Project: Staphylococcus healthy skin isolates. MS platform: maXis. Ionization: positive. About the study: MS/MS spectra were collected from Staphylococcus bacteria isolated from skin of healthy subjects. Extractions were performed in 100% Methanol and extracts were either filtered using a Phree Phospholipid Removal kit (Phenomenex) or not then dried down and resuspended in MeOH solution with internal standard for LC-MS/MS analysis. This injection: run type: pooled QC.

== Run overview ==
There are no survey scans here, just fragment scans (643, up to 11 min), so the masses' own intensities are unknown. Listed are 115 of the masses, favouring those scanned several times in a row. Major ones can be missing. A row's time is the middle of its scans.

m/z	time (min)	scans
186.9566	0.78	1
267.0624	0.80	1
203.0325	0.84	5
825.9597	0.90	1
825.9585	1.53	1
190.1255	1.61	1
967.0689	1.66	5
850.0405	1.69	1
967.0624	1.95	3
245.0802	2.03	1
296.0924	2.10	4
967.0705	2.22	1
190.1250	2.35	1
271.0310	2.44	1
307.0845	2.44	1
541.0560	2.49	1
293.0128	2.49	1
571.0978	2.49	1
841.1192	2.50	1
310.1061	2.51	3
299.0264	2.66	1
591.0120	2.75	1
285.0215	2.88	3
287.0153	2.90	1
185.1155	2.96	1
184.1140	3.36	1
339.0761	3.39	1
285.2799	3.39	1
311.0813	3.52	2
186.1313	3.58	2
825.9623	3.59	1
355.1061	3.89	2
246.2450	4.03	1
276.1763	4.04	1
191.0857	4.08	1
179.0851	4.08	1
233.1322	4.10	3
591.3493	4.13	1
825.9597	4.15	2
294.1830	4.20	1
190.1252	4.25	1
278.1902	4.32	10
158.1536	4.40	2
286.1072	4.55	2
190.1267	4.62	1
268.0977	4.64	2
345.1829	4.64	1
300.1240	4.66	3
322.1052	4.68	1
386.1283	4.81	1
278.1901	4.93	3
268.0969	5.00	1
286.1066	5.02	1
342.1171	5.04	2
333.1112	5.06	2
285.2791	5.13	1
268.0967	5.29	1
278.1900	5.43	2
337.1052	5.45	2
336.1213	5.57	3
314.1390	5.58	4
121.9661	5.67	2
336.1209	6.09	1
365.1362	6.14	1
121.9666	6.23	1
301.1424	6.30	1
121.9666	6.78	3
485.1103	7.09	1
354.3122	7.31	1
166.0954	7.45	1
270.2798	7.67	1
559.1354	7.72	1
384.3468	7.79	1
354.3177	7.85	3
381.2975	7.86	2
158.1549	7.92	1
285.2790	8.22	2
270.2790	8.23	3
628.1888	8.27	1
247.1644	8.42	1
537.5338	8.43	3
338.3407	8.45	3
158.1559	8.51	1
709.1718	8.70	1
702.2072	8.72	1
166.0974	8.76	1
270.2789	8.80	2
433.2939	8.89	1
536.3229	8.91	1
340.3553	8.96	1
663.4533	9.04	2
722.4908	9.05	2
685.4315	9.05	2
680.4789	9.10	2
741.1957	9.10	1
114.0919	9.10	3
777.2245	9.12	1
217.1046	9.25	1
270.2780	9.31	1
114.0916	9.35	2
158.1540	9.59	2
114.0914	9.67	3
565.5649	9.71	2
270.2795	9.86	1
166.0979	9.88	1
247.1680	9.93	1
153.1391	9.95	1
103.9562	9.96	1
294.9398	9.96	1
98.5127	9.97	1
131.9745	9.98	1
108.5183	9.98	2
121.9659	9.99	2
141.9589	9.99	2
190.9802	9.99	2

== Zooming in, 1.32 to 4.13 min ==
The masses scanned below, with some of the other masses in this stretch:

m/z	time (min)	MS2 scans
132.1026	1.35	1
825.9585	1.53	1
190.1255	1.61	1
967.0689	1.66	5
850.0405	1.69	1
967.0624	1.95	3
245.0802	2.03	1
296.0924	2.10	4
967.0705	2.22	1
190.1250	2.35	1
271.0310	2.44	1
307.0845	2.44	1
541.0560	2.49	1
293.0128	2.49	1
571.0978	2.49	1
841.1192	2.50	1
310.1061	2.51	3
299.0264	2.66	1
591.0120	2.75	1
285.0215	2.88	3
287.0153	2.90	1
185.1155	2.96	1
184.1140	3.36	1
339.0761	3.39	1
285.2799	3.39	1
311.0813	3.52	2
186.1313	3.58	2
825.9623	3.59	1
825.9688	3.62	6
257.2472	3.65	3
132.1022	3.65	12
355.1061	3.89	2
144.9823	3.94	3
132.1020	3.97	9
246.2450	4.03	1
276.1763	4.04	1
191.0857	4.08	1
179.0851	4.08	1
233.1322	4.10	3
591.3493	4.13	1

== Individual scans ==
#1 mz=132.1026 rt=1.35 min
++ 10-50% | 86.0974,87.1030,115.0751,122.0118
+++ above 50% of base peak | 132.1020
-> Likely formula C6H13NO2 ([M+H]+, ion C6H14NO2+). (p = 0.93).
Assigned peaks:
  86.0974 C5H12N+ loss of CH2O2
  115.0751 C6H11O2+ loss of NH3
  132.1020 C6H14NO2+ (precursor)
Candidates for C6H13NO2 [M+H]+, with the chance of each:
  Leucine, CC(C)CC(N)C(=O)O, p=0.11
  Isoleucine, CCC(C)C(N)C(=O)O, p=0.04
  N-(2-hydroxy-3-methylbutan-2-yl)formamide, CC(C)C(C)(O)NC=O, p=0.03
  something else, p=0.82

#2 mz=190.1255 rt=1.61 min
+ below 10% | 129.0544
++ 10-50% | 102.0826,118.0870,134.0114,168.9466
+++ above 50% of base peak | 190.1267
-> Tentative composition C9H20NOS+.

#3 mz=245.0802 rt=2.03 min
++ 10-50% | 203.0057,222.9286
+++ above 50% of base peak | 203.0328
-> Tentative composition C14H13O4+. (p = 0.79).
Assigned peaks:
  203.0328 C11H7O4+ loss of C3H6

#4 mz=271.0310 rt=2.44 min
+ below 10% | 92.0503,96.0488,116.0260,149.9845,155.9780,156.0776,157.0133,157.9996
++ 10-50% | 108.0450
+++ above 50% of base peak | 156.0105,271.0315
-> Putatively sulfamethizole (C9H10N4O2S2, [M+H]+): O=S(=O)(Nc1nnc(C)s1)c1ccc(N)cc1.
Assigned peaks:
  92.0503 C6H6N+ (*c1ccc(N)cc1)
  108.0450 C6H6NO+
  156.0105 C6H6NO2S+ (*S(=O)(=O)c1ccc(N)cc1)
  271.0315 C9H11N4O2S2+ (precursor)

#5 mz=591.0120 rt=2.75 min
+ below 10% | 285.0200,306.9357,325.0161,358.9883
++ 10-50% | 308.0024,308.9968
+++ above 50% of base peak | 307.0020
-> Ion formula C20H18Cl2N8NaO4S2+; adduct and structure open. (p = 0.97) Likely class: Benzene and substituted derivatives.

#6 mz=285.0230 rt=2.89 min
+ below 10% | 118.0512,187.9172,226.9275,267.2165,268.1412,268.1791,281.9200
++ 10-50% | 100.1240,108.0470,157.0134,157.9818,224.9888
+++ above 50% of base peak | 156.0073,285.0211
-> Ion formula C10H10ClN4O2S+; adduct and structure open. A better scan would help confirm this.

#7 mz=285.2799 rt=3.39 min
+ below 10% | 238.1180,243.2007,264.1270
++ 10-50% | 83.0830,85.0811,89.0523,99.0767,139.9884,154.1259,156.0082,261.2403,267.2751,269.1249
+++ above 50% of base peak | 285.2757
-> Tentative composition C18H37O2+. A better scan would help confirm this.

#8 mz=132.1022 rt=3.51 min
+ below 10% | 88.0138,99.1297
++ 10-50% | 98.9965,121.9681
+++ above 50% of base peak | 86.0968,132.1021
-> Likely formula C6H13NO2 ([M+H]+, ion C6H14NO2+). (p = 0.93).
Assigned peaks:
  86.0968 C5H12N+ loss of CH2O2
  132.1021 C6H14NO2+ (precursor)

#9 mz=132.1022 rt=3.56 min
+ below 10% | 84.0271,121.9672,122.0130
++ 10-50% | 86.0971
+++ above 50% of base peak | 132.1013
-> Likely formula C6H13NO2 ([M+H]+, ion C6H14NO2+). (p = 0.93). Likely class: Carboxylic acids and derivatives.
Assigned peaks:
  86.0971 C5H12N+ loss of CH2O2
  132.1013 C6H14NO2+ (precursor)

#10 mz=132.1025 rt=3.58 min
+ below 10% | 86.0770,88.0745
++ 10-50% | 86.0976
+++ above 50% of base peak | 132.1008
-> Likely formula C6H13NO2 ([M+H]+, ion C6H14NO2+). (p = 0.97).
Assigned peaks:
  86.0976 C5H12N+ loss of CH2O2
  88.0745 C4H10NO+ loss of C2H4O
  132.1008 C6H14NO2+ (precursor)

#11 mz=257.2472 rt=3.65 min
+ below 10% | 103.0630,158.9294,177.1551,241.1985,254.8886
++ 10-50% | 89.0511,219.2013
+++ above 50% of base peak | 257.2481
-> Tentative composition C16H33O2+. A better scan would help confirm this.

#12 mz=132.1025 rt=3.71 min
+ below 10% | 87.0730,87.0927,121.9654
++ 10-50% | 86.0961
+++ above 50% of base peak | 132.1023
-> Likely formula C6H13NO2 ([M+H]+, ion C6H14NO2+). (p = 0.92).
Assigned peaks:
  86.0961 C5H12N+ loss of CH2O2
  132.1023 C6H14NO2+ (precursor)

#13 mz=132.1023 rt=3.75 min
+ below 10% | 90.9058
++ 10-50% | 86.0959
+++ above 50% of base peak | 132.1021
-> Likely formula C6H13NO2 ([M+H]+, ion C6H14NO2+). A better scan would help confirm this. (p = 0.89).
Assigned peaks:
  86.0959 C5H12N+ loss of CH2O2
  132.1021 C6H14NO2+ (precursor)
Candidates for C6H13NO2 [M+H]+, with the chance of each:
  Leucine, CC(C)CC(N)C(=O)O, p=0.31
  Isoleucine, CCC(C)C(N)C(=O)O, p=0.03
  something else, p=0.66

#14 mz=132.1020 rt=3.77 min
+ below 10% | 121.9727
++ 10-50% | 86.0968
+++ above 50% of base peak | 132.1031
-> Likely formula C6H13NO2 ([M+H]+, ion C6H14NO2+). (p = 0.89). Likely class: Carboxylic acids and derivatives. A better scan would help confirm this.
Assigned peaks:
  86.0968 C5H12N+ loss of CH2O2
  132.1031 C6H14NO2+ (precursor)
Candidates for C6H13NO2 [M+H]+, with the chance of each:
  Isoleucine, CCC(C)C(N)C(=O)O, p=0.27
  Leucine, CC(C)CC(N)C(=O)O, p=0.05
  something else, p=0.68

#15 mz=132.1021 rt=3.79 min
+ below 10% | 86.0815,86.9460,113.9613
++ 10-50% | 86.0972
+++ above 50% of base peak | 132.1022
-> Likely formula C6H13NO2 ([M+H]+, ion C6H14NO2+). (p = 0.95). Likely class: Carboxylic acids and derivatives.
Assigned peaks:
  86.0972 C5H12N+ loss of CH2O2
  132.1022 C6H14NO2+ (precursor)
Candidates for C6H13NO2 [M+H]+, with the chance of each:
  Isoleucine, CCC(C)C(N)C(=O)O, p=0.30
  Leucine, CC(C)CC(N)C(=O)O, p=0.05
  something else, p=0.65

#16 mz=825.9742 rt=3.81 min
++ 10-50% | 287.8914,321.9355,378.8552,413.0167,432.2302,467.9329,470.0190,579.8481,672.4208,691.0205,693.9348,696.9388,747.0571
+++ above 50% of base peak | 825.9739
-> Losses from the precursor: C5H7NO3 to 696.9388, C5H8O4 to 693.9348.

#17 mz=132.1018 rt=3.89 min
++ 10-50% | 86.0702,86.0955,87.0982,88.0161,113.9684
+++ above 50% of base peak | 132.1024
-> Likely formula C6H13NO2 ([M+H]+, ion C6H14NO2+).

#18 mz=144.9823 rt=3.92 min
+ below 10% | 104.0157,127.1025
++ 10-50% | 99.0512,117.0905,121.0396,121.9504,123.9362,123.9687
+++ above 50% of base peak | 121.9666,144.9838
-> Reads as inorganic or metal-containing ion. A better scan would help confirm this. (p = 0.75)

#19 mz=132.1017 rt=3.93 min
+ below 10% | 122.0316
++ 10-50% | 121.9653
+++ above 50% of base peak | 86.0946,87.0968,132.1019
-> Likely formula C6H13NO2 ([M+H]+, ion C6H14NO2+). (p = 0.88). Likely class: Carboxylic acids and derivatives.
Assigned peaks:
  86.0946 C5H12N+ loss of CH2O2
  132.1019 C6H14NO2+ (precursor)
Candidates for C6H13NO2 [M+H]+, with the chance of each:
  Leucine, CC(C)CC(N)C(=O)O, p=0.14
  Isoleucine, CCC(C)C(N)C(=O)O, p=0.08
  something else, p=0.78

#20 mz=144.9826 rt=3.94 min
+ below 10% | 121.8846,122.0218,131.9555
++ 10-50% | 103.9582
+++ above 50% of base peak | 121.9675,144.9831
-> Reads as inorganic or metal-containing ion. (p = 0.80)

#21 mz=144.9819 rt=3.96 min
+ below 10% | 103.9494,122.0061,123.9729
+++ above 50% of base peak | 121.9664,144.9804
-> Reads as inorganic or metal-containing ion. A better scan would help confirm this. (p = 0.78)

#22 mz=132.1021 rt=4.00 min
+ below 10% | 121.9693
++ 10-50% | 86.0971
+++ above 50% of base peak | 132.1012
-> Likely formula C6H13NO2 ([M+H]+, ion C6H14NO2+). (p = 0.82). Likely class: Carboxylic acids and derivatives. A better scan would help confirm this.
Assigned peaks:
  86.0971 C5H12N+ loss of CH2O2
  132.1012 C6H14NO2+ (precursor)
Candidates for C6H13NO2 [M+H]+, with the chance of each:
  Leucine, CC(C)CC(N)C(=O)O, p=0.26
  Isoleucine, CCC(C)C(N)C(=O)O, p=0.07
  something else, p=0.67

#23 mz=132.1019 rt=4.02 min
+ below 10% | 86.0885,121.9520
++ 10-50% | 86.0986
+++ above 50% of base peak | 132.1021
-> Ion formula C6H14NO2+; adduct and structure open.

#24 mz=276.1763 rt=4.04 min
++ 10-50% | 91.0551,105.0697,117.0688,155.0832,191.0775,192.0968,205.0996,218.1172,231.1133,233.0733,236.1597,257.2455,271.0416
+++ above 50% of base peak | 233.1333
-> Formula candidates: C20H22N+ 0.25; C17H26NS+ 0.22.

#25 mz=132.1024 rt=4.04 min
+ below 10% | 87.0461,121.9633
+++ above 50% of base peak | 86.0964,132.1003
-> Likely formula C6H13NO2 ([M+H]+, ion C6H14NO2+). (p = 0.94). Likely class: Carboxylic acids and derivatives.
Assigned peaks:
  86.0964 C5H12N+ loss of CH2O2
  132.1003 C6H14NO2+ (precursor)

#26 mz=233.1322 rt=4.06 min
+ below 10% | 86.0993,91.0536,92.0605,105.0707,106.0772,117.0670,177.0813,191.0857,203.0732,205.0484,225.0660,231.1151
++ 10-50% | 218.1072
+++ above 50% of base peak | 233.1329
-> Ion formula C18H17+; adduct and structure open. (p = 0.98). Likely class: Dibenzocycloheptenes. A better scan would help confirm this.
Assigned peaks:
  91.0536 C7H7+
  105.0707 C8H9+
  191.0857 C15H11+ loss of C3H6
  233.1329 C18H17+ (precursor)

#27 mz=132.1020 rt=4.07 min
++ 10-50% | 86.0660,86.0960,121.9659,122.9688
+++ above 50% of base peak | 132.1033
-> Likely formula C6H13NO2 ([M+H]+, ion C6H14NO2+).

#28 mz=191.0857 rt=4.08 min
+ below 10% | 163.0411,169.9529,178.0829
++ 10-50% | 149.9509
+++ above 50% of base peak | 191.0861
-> Tentative composition C15H11+. Possibly formed in the source.

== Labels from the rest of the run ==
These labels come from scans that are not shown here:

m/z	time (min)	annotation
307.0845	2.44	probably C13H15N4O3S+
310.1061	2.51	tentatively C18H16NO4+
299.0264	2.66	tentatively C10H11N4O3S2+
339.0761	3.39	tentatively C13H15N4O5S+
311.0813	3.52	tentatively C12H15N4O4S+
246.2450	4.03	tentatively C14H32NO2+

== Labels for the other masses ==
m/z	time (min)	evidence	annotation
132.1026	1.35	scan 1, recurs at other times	probably C6H13NO2 [M+H]+ (perhaps background, or a peak's tail)
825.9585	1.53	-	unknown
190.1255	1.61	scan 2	tentatively C9H20NOS+
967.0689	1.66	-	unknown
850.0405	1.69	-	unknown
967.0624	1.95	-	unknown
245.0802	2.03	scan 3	tentatively C14H13O4+
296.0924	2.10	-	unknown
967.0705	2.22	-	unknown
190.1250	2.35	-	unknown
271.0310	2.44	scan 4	putatively sulfamethizole, C9H10N4O2S2 [M+H]+, often an added standard
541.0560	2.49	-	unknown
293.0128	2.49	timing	probably [M+Na]+ of the molecule that gives 271.0310 (putatively sulfamethizole), often an added standard
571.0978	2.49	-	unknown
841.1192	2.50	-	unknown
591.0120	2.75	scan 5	C20H18Cl2N8NaO4S2+
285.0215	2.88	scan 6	probably C10H10ClN4O2S+
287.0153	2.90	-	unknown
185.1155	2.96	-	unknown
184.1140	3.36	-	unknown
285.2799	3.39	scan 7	tentatively C18H37O2+
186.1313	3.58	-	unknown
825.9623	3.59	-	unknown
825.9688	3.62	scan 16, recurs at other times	unknown (perhaps background, or a peak's tail)
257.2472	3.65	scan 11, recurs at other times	tentatively C16H33O2+ (perhaps background, or a peak's tail)
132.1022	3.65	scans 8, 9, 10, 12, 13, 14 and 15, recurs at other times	probably C6H13NO2 [M+H]+ (perhaps background, or a peak's tail)
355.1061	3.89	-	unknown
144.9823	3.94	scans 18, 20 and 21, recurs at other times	probably an inorganic or metal-containing ion (perhaps background, or a peak's tail)
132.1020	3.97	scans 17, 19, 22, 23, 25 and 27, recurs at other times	probably C6H13NO2 [M+H]+ (perhaps background, or a peak's tail)
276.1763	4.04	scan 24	unknown
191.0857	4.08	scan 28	tentatively C15H11+
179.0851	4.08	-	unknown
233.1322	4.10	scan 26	probably C18H17+
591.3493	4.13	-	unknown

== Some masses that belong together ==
- At 2.44 min, 2 masses probably come from one molecule, putatively sulfamethizole (C9H10N4O2S2), often an added standard: 271.0310 [M+H]+ and 293.0128 [M+Na]+.